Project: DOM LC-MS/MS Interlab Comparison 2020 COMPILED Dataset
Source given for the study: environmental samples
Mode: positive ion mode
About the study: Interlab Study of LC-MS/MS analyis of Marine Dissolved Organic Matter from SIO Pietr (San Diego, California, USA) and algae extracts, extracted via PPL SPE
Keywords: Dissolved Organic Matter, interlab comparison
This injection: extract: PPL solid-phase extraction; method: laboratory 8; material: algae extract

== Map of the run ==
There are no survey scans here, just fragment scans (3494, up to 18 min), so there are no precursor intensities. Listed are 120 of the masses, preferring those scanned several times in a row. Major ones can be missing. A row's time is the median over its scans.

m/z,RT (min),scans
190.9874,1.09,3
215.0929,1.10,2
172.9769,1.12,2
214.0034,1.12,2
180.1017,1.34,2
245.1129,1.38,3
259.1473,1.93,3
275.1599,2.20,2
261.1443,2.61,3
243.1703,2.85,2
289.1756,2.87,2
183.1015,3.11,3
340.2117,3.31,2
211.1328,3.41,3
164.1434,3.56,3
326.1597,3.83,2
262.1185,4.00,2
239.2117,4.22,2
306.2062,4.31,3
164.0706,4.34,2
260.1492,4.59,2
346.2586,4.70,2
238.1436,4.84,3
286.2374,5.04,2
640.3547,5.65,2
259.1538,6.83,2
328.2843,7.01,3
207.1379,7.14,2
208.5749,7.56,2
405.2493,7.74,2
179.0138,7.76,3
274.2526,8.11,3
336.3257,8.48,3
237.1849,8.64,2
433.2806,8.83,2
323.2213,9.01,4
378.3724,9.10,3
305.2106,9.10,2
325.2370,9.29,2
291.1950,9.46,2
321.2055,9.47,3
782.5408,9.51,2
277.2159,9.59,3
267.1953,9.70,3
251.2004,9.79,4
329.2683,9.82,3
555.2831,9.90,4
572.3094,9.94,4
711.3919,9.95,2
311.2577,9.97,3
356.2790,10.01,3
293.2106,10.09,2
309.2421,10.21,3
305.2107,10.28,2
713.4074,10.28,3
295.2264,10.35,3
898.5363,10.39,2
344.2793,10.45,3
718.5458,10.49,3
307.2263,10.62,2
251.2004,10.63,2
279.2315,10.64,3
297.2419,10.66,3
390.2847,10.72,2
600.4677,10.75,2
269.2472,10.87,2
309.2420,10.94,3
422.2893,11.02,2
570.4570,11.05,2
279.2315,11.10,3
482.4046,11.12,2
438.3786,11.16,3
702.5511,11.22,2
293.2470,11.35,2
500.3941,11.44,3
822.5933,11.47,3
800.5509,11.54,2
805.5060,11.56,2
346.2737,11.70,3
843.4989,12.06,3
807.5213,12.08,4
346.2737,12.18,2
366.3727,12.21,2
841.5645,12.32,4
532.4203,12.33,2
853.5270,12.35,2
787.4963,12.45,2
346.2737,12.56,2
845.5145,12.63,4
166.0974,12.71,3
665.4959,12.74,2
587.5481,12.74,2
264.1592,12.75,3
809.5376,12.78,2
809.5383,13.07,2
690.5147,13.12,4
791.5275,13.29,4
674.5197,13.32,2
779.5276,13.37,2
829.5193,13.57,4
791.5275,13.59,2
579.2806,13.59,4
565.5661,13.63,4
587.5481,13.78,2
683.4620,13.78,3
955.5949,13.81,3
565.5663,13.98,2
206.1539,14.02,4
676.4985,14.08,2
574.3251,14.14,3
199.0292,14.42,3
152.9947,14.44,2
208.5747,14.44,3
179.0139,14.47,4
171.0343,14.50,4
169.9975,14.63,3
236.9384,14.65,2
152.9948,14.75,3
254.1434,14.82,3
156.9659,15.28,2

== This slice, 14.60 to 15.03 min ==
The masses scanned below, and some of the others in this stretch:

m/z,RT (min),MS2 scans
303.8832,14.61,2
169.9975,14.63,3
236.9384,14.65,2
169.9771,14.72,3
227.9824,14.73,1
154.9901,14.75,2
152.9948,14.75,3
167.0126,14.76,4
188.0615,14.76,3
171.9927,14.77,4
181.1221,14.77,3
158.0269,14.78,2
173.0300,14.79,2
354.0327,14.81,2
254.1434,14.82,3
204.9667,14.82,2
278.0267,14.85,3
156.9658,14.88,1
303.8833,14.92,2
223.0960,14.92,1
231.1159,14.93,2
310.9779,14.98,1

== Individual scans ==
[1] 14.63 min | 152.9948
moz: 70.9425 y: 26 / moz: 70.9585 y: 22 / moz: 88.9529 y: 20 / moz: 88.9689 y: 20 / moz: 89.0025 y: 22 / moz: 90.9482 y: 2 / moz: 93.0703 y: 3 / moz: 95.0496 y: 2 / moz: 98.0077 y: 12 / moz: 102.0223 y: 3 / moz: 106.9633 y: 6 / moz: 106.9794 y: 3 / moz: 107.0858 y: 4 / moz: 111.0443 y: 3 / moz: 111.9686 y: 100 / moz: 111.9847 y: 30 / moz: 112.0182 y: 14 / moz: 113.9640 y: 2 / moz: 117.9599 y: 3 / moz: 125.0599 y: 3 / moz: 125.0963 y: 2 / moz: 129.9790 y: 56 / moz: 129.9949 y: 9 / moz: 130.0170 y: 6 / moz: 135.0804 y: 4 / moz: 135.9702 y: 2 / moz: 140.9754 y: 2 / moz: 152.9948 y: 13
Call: Reads as inorganic or metal-containing ion.

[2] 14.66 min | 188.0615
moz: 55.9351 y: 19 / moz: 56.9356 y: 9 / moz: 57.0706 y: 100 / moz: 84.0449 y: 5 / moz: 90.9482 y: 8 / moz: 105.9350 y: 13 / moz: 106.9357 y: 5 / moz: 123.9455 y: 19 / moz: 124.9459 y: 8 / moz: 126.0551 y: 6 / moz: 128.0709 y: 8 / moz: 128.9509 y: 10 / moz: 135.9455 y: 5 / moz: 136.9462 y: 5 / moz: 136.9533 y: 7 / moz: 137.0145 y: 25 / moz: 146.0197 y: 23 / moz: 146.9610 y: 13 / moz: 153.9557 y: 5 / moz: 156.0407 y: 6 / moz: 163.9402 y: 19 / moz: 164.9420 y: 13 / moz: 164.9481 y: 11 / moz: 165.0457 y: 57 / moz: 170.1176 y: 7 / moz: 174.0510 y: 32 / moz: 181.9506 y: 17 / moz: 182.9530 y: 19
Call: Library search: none. No formula scored well. Fragments with one fitting formula: 128.0709 C6H10NO2+, 126.0551 C6H8NO2+.

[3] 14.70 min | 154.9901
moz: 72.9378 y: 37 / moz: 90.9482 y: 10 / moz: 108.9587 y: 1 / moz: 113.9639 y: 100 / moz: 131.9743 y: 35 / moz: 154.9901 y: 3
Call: Reads as inorganic or metal-containing ion.

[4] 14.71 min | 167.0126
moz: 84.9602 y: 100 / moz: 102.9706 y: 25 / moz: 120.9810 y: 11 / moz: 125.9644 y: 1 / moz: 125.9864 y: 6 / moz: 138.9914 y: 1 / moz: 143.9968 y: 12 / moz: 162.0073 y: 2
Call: Reads as inorganic or metal-containing ion.

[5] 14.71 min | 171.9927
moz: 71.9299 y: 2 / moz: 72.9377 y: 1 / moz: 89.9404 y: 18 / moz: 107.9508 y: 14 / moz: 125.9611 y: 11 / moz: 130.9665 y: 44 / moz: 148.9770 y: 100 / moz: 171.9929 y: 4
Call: Reads as inorganic or metal-containing ion.

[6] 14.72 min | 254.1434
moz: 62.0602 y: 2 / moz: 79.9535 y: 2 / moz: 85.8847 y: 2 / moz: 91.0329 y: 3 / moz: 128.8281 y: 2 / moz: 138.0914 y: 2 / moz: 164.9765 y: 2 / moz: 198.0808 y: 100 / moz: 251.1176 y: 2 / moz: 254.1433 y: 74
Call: [M+H]+ of C11H19N5S, probably Irgarol, CSc1nc(NC2CC2)nc(NC(C)(C)C)n1.
Peak assignments: 198.0808 C7H12N5S+ (*Nc1nc(NC2CC2)nc(SC)n1) | 254.1433 C11H20N5S+ precursor
Possible structures for C11H19N5S [M+H]+ (probability): 0.90 Irgarol, CSc1nc(NC2CC2)nc(NC(C)(C)C)n1 | 0.10 not listed

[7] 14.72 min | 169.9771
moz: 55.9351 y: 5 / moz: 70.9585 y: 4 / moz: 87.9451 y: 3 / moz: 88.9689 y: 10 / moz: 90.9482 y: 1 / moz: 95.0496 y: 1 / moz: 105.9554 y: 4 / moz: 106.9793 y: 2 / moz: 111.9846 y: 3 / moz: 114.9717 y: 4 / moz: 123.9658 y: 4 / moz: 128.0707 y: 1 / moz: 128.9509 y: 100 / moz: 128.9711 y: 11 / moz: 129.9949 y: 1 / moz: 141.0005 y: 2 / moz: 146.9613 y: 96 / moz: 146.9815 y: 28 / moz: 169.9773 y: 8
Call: Reads as inorganic or metal-containing ion.

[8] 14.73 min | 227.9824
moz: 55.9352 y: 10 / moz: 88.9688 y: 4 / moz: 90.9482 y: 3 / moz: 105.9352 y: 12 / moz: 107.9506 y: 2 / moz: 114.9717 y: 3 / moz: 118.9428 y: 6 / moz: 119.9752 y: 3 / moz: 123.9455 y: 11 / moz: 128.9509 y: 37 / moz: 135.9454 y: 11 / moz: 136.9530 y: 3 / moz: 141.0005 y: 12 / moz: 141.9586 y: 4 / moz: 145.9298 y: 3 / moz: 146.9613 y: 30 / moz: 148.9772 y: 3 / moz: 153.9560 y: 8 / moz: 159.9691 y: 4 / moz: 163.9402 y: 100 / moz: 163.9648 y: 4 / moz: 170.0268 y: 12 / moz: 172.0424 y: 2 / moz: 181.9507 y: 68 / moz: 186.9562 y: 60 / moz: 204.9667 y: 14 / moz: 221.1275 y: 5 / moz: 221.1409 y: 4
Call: Reads as inorganic or metal-containing ion.

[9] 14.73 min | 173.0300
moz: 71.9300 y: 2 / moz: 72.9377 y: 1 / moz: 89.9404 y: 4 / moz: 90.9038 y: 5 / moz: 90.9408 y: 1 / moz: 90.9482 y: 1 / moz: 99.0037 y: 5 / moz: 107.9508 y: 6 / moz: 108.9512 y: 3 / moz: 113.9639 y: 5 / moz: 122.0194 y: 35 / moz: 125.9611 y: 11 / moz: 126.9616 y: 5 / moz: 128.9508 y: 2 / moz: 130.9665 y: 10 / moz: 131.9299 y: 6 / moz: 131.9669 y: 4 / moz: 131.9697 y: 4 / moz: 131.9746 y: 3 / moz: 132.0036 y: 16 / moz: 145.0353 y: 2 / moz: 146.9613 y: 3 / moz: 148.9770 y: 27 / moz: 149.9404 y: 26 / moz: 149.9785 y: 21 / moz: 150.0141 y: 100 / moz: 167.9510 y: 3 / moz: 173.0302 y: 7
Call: Reads as inorganic or metal-containing ion.

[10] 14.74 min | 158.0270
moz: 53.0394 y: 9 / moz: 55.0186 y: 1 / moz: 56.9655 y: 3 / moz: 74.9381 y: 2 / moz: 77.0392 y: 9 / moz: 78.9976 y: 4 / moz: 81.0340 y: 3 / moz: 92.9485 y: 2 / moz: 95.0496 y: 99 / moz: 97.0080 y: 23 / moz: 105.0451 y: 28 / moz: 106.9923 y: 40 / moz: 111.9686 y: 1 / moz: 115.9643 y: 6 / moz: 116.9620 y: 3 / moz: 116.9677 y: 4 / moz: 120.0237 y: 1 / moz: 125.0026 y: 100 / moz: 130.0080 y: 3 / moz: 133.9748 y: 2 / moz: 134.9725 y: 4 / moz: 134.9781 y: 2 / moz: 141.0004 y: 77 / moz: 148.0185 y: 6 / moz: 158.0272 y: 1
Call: Composition C6H8NO2S+; not identified further. Some main peaks are unassigned, so the spectrum may be mixed.

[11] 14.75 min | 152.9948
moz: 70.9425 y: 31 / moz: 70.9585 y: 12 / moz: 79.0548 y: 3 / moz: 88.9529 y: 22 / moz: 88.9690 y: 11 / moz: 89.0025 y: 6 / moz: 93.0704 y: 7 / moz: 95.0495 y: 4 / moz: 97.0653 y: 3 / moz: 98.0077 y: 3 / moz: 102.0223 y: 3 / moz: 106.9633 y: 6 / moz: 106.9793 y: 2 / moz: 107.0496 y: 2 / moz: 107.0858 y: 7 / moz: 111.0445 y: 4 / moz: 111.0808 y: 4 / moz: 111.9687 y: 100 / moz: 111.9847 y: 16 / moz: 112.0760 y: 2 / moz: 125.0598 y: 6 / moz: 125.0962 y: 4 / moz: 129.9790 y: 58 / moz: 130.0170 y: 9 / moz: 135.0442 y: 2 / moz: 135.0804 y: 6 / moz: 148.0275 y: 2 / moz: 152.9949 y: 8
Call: Reads as inorganic or metal-containing ion.

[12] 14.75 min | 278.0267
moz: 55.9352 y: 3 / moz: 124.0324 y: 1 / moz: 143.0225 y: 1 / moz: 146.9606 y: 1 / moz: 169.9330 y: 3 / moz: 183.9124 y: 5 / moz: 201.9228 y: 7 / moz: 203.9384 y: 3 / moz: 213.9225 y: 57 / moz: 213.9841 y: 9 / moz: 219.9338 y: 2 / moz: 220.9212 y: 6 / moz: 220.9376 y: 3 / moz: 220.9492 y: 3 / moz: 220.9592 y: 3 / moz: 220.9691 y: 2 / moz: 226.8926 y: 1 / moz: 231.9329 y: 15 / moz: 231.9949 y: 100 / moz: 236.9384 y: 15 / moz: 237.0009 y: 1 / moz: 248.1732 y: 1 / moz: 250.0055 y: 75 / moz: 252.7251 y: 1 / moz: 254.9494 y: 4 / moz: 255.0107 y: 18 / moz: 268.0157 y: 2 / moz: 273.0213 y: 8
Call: Reads as metal adduct ion.

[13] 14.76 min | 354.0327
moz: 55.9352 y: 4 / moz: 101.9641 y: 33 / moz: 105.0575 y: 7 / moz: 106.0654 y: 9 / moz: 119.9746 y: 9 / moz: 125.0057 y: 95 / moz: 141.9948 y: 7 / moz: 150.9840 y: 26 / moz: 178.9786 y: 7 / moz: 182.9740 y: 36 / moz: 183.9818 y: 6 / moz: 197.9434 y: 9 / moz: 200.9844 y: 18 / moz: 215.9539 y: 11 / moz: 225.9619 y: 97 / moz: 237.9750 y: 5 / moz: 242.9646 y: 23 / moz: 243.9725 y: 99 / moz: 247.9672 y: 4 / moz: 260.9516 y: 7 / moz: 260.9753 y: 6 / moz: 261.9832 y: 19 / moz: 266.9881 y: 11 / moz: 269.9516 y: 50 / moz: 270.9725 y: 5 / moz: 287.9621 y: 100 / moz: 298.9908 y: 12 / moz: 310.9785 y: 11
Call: Reads as inorganic or metal-containing ion.

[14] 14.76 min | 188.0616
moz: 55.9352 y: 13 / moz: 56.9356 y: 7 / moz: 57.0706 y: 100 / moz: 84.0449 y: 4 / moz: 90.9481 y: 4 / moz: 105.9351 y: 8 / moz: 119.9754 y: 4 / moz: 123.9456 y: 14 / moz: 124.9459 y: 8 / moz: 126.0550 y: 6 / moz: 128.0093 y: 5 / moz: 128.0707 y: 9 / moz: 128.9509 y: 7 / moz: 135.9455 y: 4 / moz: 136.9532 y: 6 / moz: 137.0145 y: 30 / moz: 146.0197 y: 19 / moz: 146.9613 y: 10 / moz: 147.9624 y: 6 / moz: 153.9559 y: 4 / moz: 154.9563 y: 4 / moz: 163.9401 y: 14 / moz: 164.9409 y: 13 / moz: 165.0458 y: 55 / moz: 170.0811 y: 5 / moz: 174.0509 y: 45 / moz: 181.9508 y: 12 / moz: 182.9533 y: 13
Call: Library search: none. No formula scored well. Fragments with one fitting formula: 128.0707 C6H10NO2+, 126.0550 C6H8NO2+.

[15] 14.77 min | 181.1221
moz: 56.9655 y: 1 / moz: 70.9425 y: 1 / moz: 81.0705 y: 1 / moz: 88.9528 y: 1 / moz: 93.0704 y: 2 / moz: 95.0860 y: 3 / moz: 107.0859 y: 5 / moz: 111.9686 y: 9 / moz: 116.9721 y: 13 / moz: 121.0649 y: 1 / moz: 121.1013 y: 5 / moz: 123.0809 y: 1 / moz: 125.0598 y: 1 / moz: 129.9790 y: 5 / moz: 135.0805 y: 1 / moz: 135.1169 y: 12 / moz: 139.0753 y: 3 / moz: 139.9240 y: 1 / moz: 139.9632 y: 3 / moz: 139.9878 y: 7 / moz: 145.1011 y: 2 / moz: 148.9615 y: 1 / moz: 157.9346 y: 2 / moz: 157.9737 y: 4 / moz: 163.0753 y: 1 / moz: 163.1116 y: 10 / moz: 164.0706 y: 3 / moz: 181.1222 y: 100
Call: Composition C11H17O2+; not identified further.
Peak assignments: 81.0705 C6H9+ | 93.0704 C7H9+ loss of C4H8O2 | 95.0860 C7H11+ loss of C4H6O2 | 107.0859 C8H11+ loss of C3H6O2 | 121.0649 C8H9O+ loss of C3H8O | 121.1013 C9H13+ loss of C2H4O2 | 123.0809 C8H11O+ loss of C3H6O | 125.0598 C7H9O2+ loss of C4H8 | 135.0805 C9H11O+ loss of C2H6O | 135.1169 C10H15+ loss of CH2O2 | 139.0753 C8H11O2+ loss of C3H6 | 145.1011 C11H13+ loss of 2 H2O | 163.1116 C11H15O+ loss of H2O | 181.1222 C11H17O2+ precursor

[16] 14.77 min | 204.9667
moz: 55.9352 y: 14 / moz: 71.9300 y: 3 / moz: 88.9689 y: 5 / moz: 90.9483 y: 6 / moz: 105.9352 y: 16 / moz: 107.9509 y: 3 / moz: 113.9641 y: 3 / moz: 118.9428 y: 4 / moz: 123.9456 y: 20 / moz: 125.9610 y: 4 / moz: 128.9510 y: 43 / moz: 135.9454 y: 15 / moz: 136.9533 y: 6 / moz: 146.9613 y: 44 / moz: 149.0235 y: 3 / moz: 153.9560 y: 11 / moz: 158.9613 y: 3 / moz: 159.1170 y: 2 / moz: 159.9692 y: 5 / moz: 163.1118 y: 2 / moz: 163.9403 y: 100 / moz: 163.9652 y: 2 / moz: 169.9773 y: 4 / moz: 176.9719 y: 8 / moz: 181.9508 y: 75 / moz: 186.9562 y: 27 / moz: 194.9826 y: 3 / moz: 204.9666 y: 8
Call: Reads as inorganic or metal-containing ion.

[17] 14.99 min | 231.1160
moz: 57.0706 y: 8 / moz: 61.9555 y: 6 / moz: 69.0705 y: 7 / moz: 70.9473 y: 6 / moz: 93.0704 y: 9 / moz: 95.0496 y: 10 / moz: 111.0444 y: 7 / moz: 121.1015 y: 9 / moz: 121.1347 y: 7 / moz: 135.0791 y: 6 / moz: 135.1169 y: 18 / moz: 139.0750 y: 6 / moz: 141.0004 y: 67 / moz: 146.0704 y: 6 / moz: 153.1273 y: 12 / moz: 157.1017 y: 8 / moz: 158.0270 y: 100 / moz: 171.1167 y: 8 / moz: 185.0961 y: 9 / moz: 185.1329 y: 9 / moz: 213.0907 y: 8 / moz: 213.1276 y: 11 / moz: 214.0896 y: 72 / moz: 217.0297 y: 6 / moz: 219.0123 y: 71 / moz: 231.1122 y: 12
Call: Best ion formula, uncertain: C10H19N2O2S+.
Peak assignments: 57.0706 C4H9+ | 69.0705 C5H9+ | 93.0704 C7H9+ | 95.0496 C6H7O+ | 111.0444 C6H7O2+ | 121.1015 C9H13+ | 135.1169 C10H15+ loss of H4N2O2S | 139.0750 C8H11O2+ loss of C2H8N2S | 153.1273 C10H17O+ loss of H2N2OS | 158.0270 C6H8NO2S+ loss of C4H11N | 214.0896 C10H16NO2S+ loss of NH3

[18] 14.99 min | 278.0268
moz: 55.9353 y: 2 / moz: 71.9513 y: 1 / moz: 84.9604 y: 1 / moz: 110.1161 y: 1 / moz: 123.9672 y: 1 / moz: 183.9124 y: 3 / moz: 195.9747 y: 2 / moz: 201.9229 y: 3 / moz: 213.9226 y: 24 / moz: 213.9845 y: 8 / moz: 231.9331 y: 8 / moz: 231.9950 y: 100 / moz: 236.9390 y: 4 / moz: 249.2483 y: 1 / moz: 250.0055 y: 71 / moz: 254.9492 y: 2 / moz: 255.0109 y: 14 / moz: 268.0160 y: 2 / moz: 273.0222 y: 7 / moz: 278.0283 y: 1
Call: Reads as metal adduct ion.

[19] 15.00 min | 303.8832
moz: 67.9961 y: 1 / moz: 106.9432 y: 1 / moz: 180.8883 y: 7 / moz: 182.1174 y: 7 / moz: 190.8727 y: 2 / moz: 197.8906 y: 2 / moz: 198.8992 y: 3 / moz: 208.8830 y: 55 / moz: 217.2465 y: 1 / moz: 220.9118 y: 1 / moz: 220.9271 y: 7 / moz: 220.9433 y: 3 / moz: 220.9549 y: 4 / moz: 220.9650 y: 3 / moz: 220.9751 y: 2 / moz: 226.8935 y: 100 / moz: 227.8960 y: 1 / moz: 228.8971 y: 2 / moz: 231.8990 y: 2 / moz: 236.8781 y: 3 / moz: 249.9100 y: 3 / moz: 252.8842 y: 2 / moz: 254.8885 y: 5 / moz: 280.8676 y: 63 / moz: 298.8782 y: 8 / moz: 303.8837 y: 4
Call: Reads as inorganic or metal-containing ion.

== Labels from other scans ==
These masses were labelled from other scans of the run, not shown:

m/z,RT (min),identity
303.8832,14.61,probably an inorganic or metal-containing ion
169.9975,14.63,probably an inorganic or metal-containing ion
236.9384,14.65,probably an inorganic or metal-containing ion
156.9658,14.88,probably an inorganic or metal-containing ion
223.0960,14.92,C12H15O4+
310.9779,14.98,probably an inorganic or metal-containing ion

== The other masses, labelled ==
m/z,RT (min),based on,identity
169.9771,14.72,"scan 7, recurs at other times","probably an inorganic or metal-containing ion (perhaps background, or a peak's tail)"
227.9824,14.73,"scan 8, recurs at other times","probably an inorganic or metal-containing ion (perhaps background, or a peak's tail)"
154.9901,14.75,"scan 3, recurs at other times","probably an inorganic or metal-containing ion (perhaps background, or a peak's tail)"
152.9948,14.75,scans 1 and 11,probably an inorganic or metal-containing ion
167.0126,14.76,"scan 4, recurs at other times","probably an inorganic or metal-containing ion (perhaps background, or a peak's tail)"
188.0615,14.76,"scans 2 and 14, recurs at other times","not assigned (perhaps background, or a peak's tail)"
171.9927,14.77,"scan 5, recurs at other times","probably an inorganic or metal-containing ion (perhaps background, or a peak's tail)"
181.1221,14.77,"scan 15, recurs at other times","C11H17O2+ (perhaps background, or a peak's tail)"
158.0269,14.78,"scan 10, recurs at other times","probably C6H8NO2S+ (the spectrum may be mixed) (perhaps background, or a peak's tail)"
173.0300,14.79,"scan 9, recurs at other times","probably an inorganic or metal-containing ion (perhaps background, or a peak's tail)"
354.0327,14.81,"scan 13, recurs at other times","probably an inorganic or metal-containing ion (perhaps background, or a peak's tail)"
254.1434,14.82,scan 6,"likely Irgarol, C11H19N5S [M+H]+"
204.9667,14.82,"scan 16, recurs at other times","probably an inorganic or metal-containing ion (perhaps background, or a peak's tail)"
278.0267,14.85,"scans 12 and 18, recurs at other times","probably a metal adduct ion (perhaps background, or a peak's tail)"
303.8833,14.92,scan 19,probably an inorganic or metal-containing ion
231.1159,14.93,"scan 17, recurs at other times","tentatively C10H19N2O2S+ (perhaps background, or a peak's tail)"